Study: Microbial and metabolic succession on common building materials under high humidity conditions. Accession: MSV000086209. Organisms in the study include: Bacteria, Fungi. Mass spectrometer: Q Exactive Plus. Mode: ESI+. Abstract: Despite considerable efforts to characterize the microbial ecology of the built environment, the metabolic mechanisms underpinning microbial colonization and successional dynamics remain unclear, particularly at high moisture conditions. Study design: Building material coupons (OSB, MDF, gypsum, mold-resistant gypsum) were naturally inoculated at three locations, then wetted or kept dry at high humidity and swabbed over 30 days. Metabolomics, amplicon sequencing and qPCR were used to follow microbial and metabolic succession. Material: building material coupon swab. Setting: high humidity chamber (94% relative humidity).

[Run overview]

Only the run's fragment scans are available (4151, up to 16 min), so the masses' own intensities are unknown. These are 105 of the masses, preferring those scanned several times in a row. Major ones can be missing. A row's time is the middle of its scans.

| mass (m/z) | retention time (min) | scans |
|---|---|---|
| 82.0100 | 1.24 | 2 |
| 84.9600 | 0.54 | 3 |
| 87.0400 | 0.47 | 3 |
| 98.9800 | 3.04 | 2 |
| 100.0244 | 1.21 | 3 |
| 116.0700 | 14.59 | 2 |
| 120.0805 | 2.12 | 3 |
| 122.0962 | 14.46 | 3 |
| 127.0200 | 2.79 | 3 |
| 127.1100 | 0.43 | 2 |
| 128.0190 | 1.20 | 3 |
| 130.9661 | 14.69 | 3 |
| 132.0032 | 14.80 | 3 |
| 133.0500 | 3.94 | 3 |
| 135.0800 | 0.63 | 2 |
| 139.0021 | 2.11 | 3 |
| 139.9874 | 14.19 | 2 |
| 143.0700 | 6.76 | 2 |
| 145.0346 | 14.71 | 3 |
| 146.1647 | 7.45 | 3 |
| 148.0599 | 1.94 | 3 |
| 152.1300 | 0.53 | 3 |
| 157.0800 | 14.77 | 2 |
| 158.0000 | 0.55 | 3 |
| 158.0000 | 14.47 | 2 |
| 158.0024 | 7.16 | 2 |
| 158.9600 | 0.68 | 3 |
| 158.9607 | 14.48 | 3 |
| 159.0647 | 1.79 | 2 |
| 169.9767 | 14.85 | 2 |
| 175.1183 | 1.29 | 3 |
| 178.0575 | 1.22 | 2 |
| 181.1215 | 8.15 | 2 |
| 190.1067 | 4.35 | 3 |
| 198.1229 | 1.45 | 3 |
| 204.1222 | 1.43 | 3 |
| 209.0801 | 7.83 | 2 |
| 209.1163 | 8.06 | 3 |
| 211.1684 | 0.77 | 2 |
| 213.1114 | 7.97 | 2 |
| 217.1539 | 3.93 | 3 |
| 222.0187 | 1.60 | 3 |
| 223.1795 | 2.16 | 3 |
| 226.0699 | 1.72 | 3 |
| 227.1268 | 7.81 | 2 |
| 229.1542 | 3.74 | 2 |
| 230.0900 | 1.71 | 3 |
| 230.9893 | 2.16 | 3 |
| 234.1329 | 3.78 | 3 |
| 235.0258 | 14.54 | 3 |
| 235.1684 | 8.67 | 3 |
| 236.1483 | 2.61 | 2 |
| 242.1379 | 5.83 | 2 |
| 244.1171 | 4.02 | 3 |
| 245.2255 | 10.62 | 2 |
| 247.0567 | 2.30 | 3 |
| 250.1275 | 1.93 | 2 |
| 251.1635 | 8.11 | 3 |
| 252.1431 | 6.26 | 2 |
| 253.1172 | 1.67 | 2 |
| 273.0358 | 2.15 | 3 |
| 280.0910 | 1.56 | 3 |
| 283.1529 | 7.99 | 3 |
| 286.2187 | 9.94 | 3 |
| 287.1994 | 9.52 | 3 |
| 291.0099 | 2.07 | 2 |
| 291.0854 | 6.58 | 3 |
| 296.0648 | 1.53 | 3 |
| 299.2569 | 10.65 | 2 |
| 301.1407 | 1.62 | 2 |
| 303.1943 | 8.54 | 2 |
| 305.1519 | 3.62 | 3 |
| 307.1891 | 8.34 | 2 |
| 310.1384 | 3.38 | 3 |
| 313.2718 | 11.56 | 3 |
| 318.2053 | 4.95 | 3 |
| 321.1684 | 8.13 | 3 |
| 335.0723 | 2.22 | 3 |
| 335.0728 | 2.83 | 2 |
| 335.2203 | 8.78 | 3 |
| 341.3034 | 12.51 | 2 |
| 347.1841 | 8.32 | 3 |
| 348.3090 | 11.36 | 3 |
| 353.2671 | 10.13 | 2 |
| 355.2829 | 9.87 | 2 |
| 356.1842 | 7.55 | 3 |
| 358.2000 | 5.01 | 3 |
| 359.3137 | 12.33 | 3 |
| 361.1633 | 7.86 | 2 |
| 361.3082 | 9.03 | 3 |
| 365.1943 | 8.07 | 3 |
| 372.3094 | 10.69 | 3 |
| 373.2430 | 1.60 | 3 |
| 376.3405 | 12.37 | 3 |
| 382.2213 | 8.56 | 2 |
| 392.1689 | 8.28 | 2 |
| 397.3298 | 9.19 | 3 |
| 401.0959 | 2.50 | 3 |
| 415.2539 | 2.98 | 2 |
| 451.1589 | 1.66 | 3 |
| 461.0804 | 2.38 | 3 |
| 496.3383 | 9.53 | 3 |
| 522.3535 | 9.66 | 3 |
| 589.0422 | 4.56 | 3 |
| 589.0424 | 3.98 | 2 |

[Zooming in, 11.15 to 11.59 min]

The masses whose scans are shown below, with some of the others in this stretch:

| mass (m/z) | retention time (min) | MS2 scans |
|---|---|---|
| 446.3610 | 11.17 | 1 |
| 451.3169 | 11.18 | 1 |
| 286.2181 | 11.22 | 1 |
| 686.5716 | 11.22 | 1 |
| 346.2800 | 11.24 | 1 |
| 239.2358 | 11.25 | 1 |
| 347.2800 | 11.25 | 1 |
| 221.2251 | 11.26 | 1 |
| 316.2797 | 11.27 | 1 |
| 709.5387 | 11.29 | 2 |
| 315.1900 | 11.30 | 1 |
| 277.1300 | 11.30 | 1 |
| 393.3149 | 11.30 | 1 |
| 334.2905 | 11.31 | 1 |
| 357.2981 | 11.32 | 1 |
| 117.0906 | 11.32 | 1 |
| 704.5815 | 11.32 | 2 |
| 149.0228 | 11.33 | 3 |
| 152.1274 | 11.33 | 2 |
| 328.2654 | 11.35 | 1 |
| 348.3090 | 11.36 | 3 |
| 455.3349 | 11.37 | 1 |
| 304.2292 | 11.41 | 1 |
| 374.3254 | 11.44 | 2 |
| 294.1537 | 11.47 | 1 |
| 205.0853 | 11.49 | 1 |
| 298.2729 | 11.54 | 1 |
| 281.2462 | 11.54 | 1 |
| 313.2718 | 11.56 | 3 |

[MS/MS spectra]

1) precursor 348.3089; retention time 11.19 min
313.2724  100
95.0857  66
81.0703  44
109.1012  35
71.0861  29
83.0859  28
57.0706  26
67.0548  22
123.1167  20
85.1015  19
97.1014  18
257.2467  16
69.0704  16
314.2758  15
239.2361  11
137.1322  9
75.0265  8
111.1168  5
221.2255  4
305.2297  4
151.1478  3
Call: C19H38O4, [M+NH4]+: MG 16:0 or an isomer (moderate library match).
Annotated peaks:
313.2724 = C19H37O3+ (H2O + NH3 lost)
257.2467 = C16H33O2+ (C3H9NO2 lost)
239.2361 = C16H31O+
151.1478 = C11H19+
137.1322 = C10H17+
123.1167 = C9H15+
111.1168 = C8H15+
109.1012 = C8H13+
97.1014 = C7H13+
95.0857 = C7H11+
85.1015 = C6H13+
83.0859 = C6H11+
81.0703 = C6H9+
71.0861 = C5H11+

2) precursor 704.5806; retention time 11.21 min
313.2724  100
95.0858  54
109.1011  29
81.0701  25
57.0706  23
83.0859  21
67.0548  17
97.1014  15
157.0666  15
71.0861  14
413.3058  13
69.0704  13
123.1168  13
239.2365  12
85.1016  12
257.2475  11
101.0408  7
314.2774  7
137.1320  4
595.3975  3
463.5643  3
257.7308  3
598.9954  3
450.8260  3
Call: Low-mass fragments fit 123.1168 C9H15+, 109.1011 C8H13+, 97.1014 C7H13+, 95.0858 C7H11+, 85.1016 C6H13+, 83.0859 C6H11+, 81.0701 C6H9+, 71.0861 C5H11+, 69.0704 C5H9+, 67.0548 C5H7+, 57.0706 C4H9+.

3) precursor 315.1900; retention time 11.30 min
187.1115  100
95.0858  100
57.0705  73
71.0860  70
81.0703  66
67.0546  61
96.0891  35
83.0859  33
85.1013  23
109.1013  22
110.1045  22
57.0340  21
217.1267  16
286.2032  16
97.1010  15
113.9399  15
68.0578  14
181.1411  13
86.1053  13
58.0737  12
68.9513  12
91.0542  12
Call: Low-mass fragments fit 109.1013 C8H13+, 97.1010 C7H13+, 95.0858 C7H11+, 91.0542 C7H7+, 85.1013 C6H13+, 83.0859 C6H11+, 81.0703 C6H9+, 71.0860 C5H11+, 67.0546 C5H7+, 57.0705 C4H9+, 57.0340 C3H5O+.

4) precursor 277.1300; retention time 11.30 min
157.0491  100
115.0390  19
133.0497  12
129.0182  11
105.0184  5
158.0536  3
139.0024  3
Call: Low-mass fragments fit 115.0390 C5H7O3+, 105.0184 C3H5O4+.

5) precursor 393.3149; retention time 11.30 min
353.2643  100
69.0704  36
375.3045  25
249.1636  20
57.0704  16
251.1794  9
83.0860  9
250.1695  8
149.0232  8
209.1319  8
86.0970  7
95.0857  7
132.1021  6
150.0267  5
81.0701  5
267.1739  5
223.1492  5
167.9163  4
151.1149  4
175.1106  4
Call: Ion formula probably C28H41O+. This scan alone may not settle the call. Some main peaks are unassigned, so the spectrum may be mixed.

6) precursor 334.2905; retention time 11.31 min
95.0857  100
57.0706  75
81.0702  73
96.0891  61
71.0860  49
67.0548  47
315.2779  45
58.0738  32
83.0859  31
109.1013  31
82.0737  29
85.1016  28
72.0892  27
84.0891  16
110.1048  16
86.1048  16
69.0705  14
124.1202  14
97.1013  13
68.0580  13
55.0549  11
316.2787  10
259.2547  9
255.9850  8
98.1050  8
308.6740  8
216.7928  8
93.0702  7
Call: Low-mass fragments fit 109.1013 C8H13+, 97.1013 C7H13+, 95.0857 C7H11+, 93.0702 C7H9+, 85.1016 C6H13+, 83.0859 C6H11+, 81.0702 C6H9+, 71.0860 C5H11+, 69.0705 C5H9+, 67.0548 C5H7+, 57.0706 C4H9+, 55.0549 C4H7+.

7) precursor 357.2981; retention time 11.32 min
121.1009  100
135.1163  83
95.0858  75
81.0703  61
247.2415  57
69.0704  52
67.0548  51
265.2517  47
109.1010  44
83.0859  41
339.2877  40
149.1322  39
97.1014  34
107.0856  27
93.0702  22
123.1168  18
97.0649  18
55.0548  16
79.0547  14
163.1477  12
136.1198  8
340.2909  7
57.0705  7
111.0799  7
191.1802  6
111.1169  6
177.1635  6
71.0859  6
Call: Lipid MG 18:1 (C21H40O4, [M+H]+); chains and positions are not fixed.
Annotated peaks:
339.2877 = C21H39O3+ (H2O lost)
265.2517 = C18H33O+ (C3H8O3 lost)
247.2415 = C18H31+
191.1802 = C14H23+
177.1635 = C13H21+
163.1477 = C12H19+
149.1322 = C11H17+
135.1163 = C10H15+
123.1168 = C9H15+
121.1009 = C9H13+
111.1169 = C8H15+
111.0799 = C7H11O+
109.1010 = C8H13+
107.0856 = C8H11+
97.1014 = C7H13+
97.0649 = C6H9O+
95.0858 = C7H11+
93.0702 = C7H9+
83.0859 = C6H11+
81.0703 = C6H9+
79.0547 = C6H7+
71.0859 = C5H11+
69.0704 = C5H9+
67.0548 = C5H7+
57.0705 = C4H9+
55.0548 = C4H7+

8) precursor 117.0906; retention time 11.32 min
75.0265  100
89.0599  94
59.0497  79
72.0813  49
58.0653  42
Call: The ion is C6H13O2+. Some main peaks are unassigned, so the spectrum may be mixed.

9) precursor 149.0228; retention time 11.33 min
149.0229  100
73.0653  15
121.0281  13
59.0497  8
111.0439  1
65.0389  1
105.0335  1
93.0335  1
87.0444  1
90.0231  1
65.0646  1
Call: The ion is C8H5O3+.

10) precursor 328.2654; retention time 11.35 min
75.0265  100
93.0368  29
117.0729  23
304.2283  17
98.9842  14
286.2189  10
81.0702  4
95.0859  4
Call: Ranked ion formulas (unconfirmed): C19H38NOS+, score 0.45.

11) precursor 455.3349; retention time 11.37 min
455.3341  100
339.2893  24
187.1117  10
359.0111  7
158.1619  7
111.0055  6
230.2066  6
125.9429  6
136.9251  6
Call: Ranked ion formulas (unconfirmed): C26H47O6+, score 0.10.

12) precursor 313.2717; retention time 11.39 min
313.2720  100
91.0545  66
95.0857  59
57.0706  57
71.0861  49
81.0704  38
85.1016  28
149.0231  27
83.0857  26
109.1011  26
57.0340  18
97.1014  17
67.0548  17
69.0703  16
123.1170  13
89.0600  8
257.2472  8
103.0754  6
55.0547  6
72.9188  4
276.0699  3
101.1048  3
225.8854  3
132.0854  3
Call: The ion is C19H37O3+.
Annotated peaks:
313.2720 = precursor
257.2472 = C16H33O2+ (C3H4O lost)
123.1170 = C9H15+
109.1011 = C8H13+
103.0754 = C5H11O2+
97.1014 = C7H13+
95.0857 = C7H11+
91.0545 = C7H7+
85.1016 = C6H13+
83.0857 = C6H11+
81.0704 = C6H9+
71.0861 = C5H11+
69.0703 = C5H9+
67.0548 = C5H7+
57.0706 = C4H9+
57.0340 = C3H5O+
55.0547 = C4H7+

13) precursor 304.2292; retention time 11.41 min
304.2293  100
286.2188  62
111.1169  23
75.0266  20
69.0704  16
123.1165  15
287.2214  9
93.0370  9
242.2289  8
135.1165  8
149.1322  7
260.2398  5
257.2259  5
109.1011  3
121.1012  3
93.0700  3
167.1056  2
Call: Mass differences fit H2O to 286.2188. Ranked ion formulas (unconfirmed): C16H34NO2S+, score 0.55. Top candidate: [M+H]+ of C16H33NO2S. Assuming C16H34NO2S+: fragments: 286.2188 C16H32NOS+, 260.2398 C15H34NS+, 149.1322 C11H17+, 135.1165 C10H15+, 123.1165 C9H15+, 121.1012 C9H13+, 111.1169 C8H15+, 109.1011 C8H13+, 93.0700 C7H9+, 93.0370 C3H9OS+, 75.0266 C3H7S+, 69.0704 C5H9+.

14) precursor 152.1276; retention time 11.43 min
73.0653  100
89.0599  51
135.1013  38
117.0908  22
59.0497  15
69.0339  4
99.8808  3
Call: Likely 2-(2-Ethoxyethoxy)ethanol, CCOCCOCCO (C6H14O3, [M+NH4]+).
Annotated peaks:
135.1013 = C6H15O3+ (NH3 lost)
117.0908 = C6H13O2+ (H2O + NH3 lost)
89.0599 = C4H9O2+
73.0653 = C4H9O+ (piece *CCOCC)
69.0339 = C4H5O+
59.0497 = C3H7O+
Possible structures for C6H14O3 [M+NH4]+ (probability):
0.81 2-(2-Ethoxyethoxy)ethanol, CCOCCOCCO
0.19 not listed

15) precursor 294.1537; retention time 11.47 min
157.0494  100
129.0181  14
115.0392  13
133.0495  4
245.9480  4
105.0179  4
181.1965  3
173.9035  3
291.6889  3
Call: Likely Triethyl citrate, CCOC(=O)CC(O)(CC(=O)OCC)C(=O)OCC (C12H20O7, [M+NH4]+).
Annotated peaks:
157.0494 = C7H9O4+
133.0495 = C5H9O4+
129.0181 = C5H5O4+
115.0392 = C5H7O3+
Possible structures for C12H20O7 [M+NH4]+ (probability):
0.87 Triethyl citrate, CCOC(=O)CC(O)(CC(=O)OCC)C(=O)OCC
0.13 not listed

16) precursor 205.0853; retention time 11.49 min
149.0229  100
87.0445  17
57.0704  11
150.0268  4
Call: [M+H-H2O]+ of C12H14O4; best candidate, uncertain: Monobutyl phthalate, CCCCOC(=O)c1ccccc1C(=O)O.
Annotated peaks:
149.0229 = C8H5O3+ (C4H8 lost)
87.0445 = C4H7O2+
57.0704 = C4H9+
Possible structures for C12H14O4 [M+H-H2O]+ (probability):
0.66 Monobutyl phthalate, CCCCOC(=O)c1ccccc1C(=O)O
0.34 not listed

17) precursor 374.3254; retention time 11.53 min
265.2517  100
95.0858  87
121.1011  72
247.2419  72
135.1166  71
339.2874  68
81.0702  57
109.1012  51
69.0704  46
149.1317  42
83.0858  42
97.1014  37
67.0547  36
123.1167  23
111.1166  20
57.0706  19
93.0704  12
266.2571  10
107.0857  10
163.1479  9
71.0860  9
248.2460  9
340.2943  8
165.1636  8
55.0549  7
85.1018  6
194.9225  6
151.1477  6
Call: C21H40O4, [M+NH4]+: MG 18:1 or an isomer (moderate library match).
Annotated peaks:
265.2517 = C18H33O+
247.2419 = C18H31+
165.1636 = C12H21+
163.1479 = C12H19+
151.1477 = C11H19+
149.1317 = C11H17+
135.1166 = C10H15+
123.1167 = C9H15+
121.1011 = C9H13+
111.1166 = C8H15+
109.1012 = C8H13+
107.0857 = C8H11+
97.1014 = C7H13+
95.0858 = C7H11+
93.0704 = C7H9+
85.1018 = C6H13+
83.0858 = C6H11+
81.0702 = C6H9+
71.0860 = C5H11+

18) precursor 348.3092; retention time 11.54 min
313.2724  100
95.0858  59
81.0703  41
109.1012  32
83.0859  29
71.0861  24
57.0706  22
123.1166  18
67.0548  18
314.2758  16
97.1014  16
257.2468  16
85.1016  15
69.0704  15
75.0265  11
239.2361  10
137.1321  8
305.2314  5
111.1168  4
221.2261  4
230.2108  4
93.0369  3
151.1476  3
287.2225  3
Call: [M+NH4]+ of C19H38O4. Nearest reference: MG 16:0; the fit is partial. The spectrum gives chain length, not branching or attachment site.
Annotated peaks:
313.2724 = C19H37O3+ (H2O + NH3 lost)
257.2468 = C16H33O2+ (C3H9NO2 lost)
239.2361 = C16H31O+
151.1476 = C11H19+
137.1321 = C10H17+
123.1166 = C9H15+
111.1168 = C8H15+
109.1012 = C8H13+
97.1014 = C7H13+
95.0858 = C7H11+
85.1016 = C6H13+
83.0859 = C6H11+
81.0703 = C6H9+
71.0861 = C5H11+

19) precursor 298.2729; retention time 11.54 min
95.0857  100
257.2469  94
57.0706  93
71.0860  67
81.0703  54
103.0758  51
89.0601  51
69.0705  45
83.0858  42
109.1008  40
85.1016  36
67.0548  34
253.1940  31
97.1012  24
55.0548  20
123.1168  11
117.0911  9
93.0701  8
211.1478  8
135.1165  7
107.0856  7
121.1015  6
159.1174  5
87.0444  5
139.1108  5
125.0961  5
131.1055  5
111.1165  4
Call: The ion is C18H36NO2+.
Annotated peaks:
257.2469 = C16H33O2+ (C2H3N lost)
159.1174 = C12H15+
139.1108 = C9H15O+
135.1165 = C10H15+
125.0961 = C8H13O+
123.1168 = C9H15+
121.1015 = C9H13+
117.0911 = C6H13O2+
111.1165 = C8H15+
109.1008 = C8H13+
107.0856 = C8H11+
103.0758 = C5H11O2+
97.1012 = C7H13+
95.0857 = C7H11+
93.0701 = C7H9+
87.0444 = C4H7O2+
85.1016 = C6H13+
83.0858 = C6H11+
81.0703 = C6H9+
71.0860 = C5H11+
69.0705 = C5H9+
67.0548 = C5H7+
57.0706 = C4H9+
55.0548 = C4H7+

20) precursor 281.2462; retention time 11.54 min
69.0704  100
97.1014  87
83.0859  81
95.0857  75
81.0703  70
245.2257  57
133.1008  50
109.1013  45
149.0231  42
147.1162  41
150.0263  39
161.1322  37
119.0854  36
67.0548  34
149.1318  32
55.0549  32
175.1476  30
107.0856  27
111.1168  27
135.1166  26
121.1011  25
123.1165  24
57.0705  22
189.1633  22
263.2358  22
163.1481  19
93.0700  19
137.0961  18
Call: The ion is C18H33O2+.
Annotated peaks:
263.2358 = C18H31O+ (H2O lost)
245.2257 = C18H29+ (2 H2O lost)
163.1481 = C12H19+
149.1318 = C11H17+
147.1162 = C11H15+
137.0961 = C9H13O+
135.1166 = C10H15+
133.1008 = C10H13+
123.1165 = C9H15+
121.1011 = C9H13+
119.0854 = C9H11+
111.1168 = C8H15+
109.1013 = C8H13+
107.0856 = C8H11+
97.1014 = C7H13+
95.0857 = C7H11+
93.0700 = C7H9+
83.0859 = C6H11+
81.0703 = C6H9+
69.0704 = C5H9+
67.0548 = C5H7+
57.0705 = C4H9+
55.0549 = C4H7+

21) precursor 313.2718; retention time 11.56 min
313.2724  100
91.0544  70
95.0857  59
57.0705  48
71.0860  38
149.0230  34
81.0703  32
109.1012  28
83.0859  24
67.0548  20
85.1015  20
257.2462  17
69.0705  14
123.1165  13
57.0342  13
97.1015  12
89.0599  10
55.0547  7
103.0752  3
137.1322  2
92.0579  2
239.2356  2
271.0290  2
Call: The ion is C19H37O3+.
Annotated peaks:
313.2724 = precursor
257.2462 = C16H33O2+ (C3H4O lost)
123.1165 = C9H15+
109.1012 = C8H13+
103.0752 = C5H11O2+
97.1015 = C7H13+
95.0857 = C7H11+
91.0544 = C7H7+
85.1015 = C6H13+
83.0859 = C6H11+
81.0703 = C6H9+
71.0860 = C5H11+
69.0705 = C5H9+
67.0548 = C5H7+
57.0705 = C4H9+
57.0342 = C3H5O+
55.0547 = C4H7+

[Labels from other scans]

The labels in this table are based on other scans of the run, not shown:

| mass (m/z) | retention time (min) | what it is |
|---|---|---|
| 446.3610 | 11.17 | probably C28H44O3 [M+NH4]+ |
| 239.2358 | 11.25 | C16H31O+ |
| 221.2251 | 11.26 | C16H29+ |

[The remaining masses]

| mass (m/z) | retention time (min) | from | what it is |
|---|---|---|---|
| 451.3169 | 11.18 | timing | probably [M+Na]+ of the molecule that gives 446.3610 (C28H44O3) |
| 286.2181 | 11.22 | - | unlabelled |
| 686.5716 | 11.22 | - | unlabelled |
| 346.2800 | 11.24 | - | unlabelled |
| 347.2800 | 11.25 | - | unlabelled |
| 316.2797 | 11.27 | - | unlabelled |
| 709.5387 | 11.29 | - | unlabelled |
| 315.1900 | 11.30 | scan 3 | unlabelled |
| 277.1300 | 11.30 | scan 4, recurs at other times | unlabelled (perhaps background, or a peak's tail) |
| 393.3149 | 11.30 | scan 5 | tentatively C28H41O+ (the spectrum may be mixed) |
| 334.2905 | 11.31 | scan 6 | unlabelled |
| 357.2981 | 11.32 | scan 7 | MG 18:1, C21H40O4 [M+H]+ |
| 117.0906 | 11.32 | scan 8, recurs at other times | probably C6H13O2+ (the spectrum may be mixed) (perhaps background, or a peak's tail) |
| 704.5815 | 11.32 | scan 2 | unlabelled |
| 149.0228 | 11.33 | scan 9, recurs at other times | probably C8H5O3+ (perhaps background, or a peak's tail) |
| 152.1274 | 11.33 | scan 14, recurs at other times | likely 2-(2-Ethoxyethoxy)ethanol, C6H14O3 [M+NH4]+, usually a lab contaminant (perhaps background, or a peak's tail) |
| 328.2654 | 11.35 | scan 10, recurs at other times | unlabelled (perhaps background, or a peak's tail) |
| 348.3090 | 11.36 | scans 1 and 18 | tentatively MG 16:0 or an isomer, C19H38O4 [M+NH4]+ |
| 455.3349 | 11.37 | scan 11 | unlabelled |
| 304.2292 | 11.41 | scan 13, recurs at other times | unlabelled (perhaps background, or a peak's tail) |
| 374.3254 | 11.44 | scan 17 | tentatively MG 18:1 or an isomer, C21H40O4 [M+NH4]+ |
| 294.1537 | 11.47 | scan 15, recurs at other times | likely Triethyl citrate, C12H20O7 [M+NH4]+, usually a lab contaminant (perhaps background, or a peak's tail) |
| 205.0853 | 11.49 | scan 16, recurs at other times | tentatively Monobutyl phthalate, C12H14O4 [M+H-H2O]+, usually a lab contaminant (perhaps background, or a peak's tail) |
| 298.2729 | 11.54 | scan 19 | C18H36NO2+ |
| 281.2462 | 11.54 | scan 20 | C18H33O2+ |
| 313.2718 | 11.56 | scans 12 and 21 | C19H37O3+ |

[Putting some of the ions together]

- At 11.17 min, 2 masses probably come from one molecule, C28H44O3: 446.3610 [M+NH4]+ and 451.3169 [M+Na]+.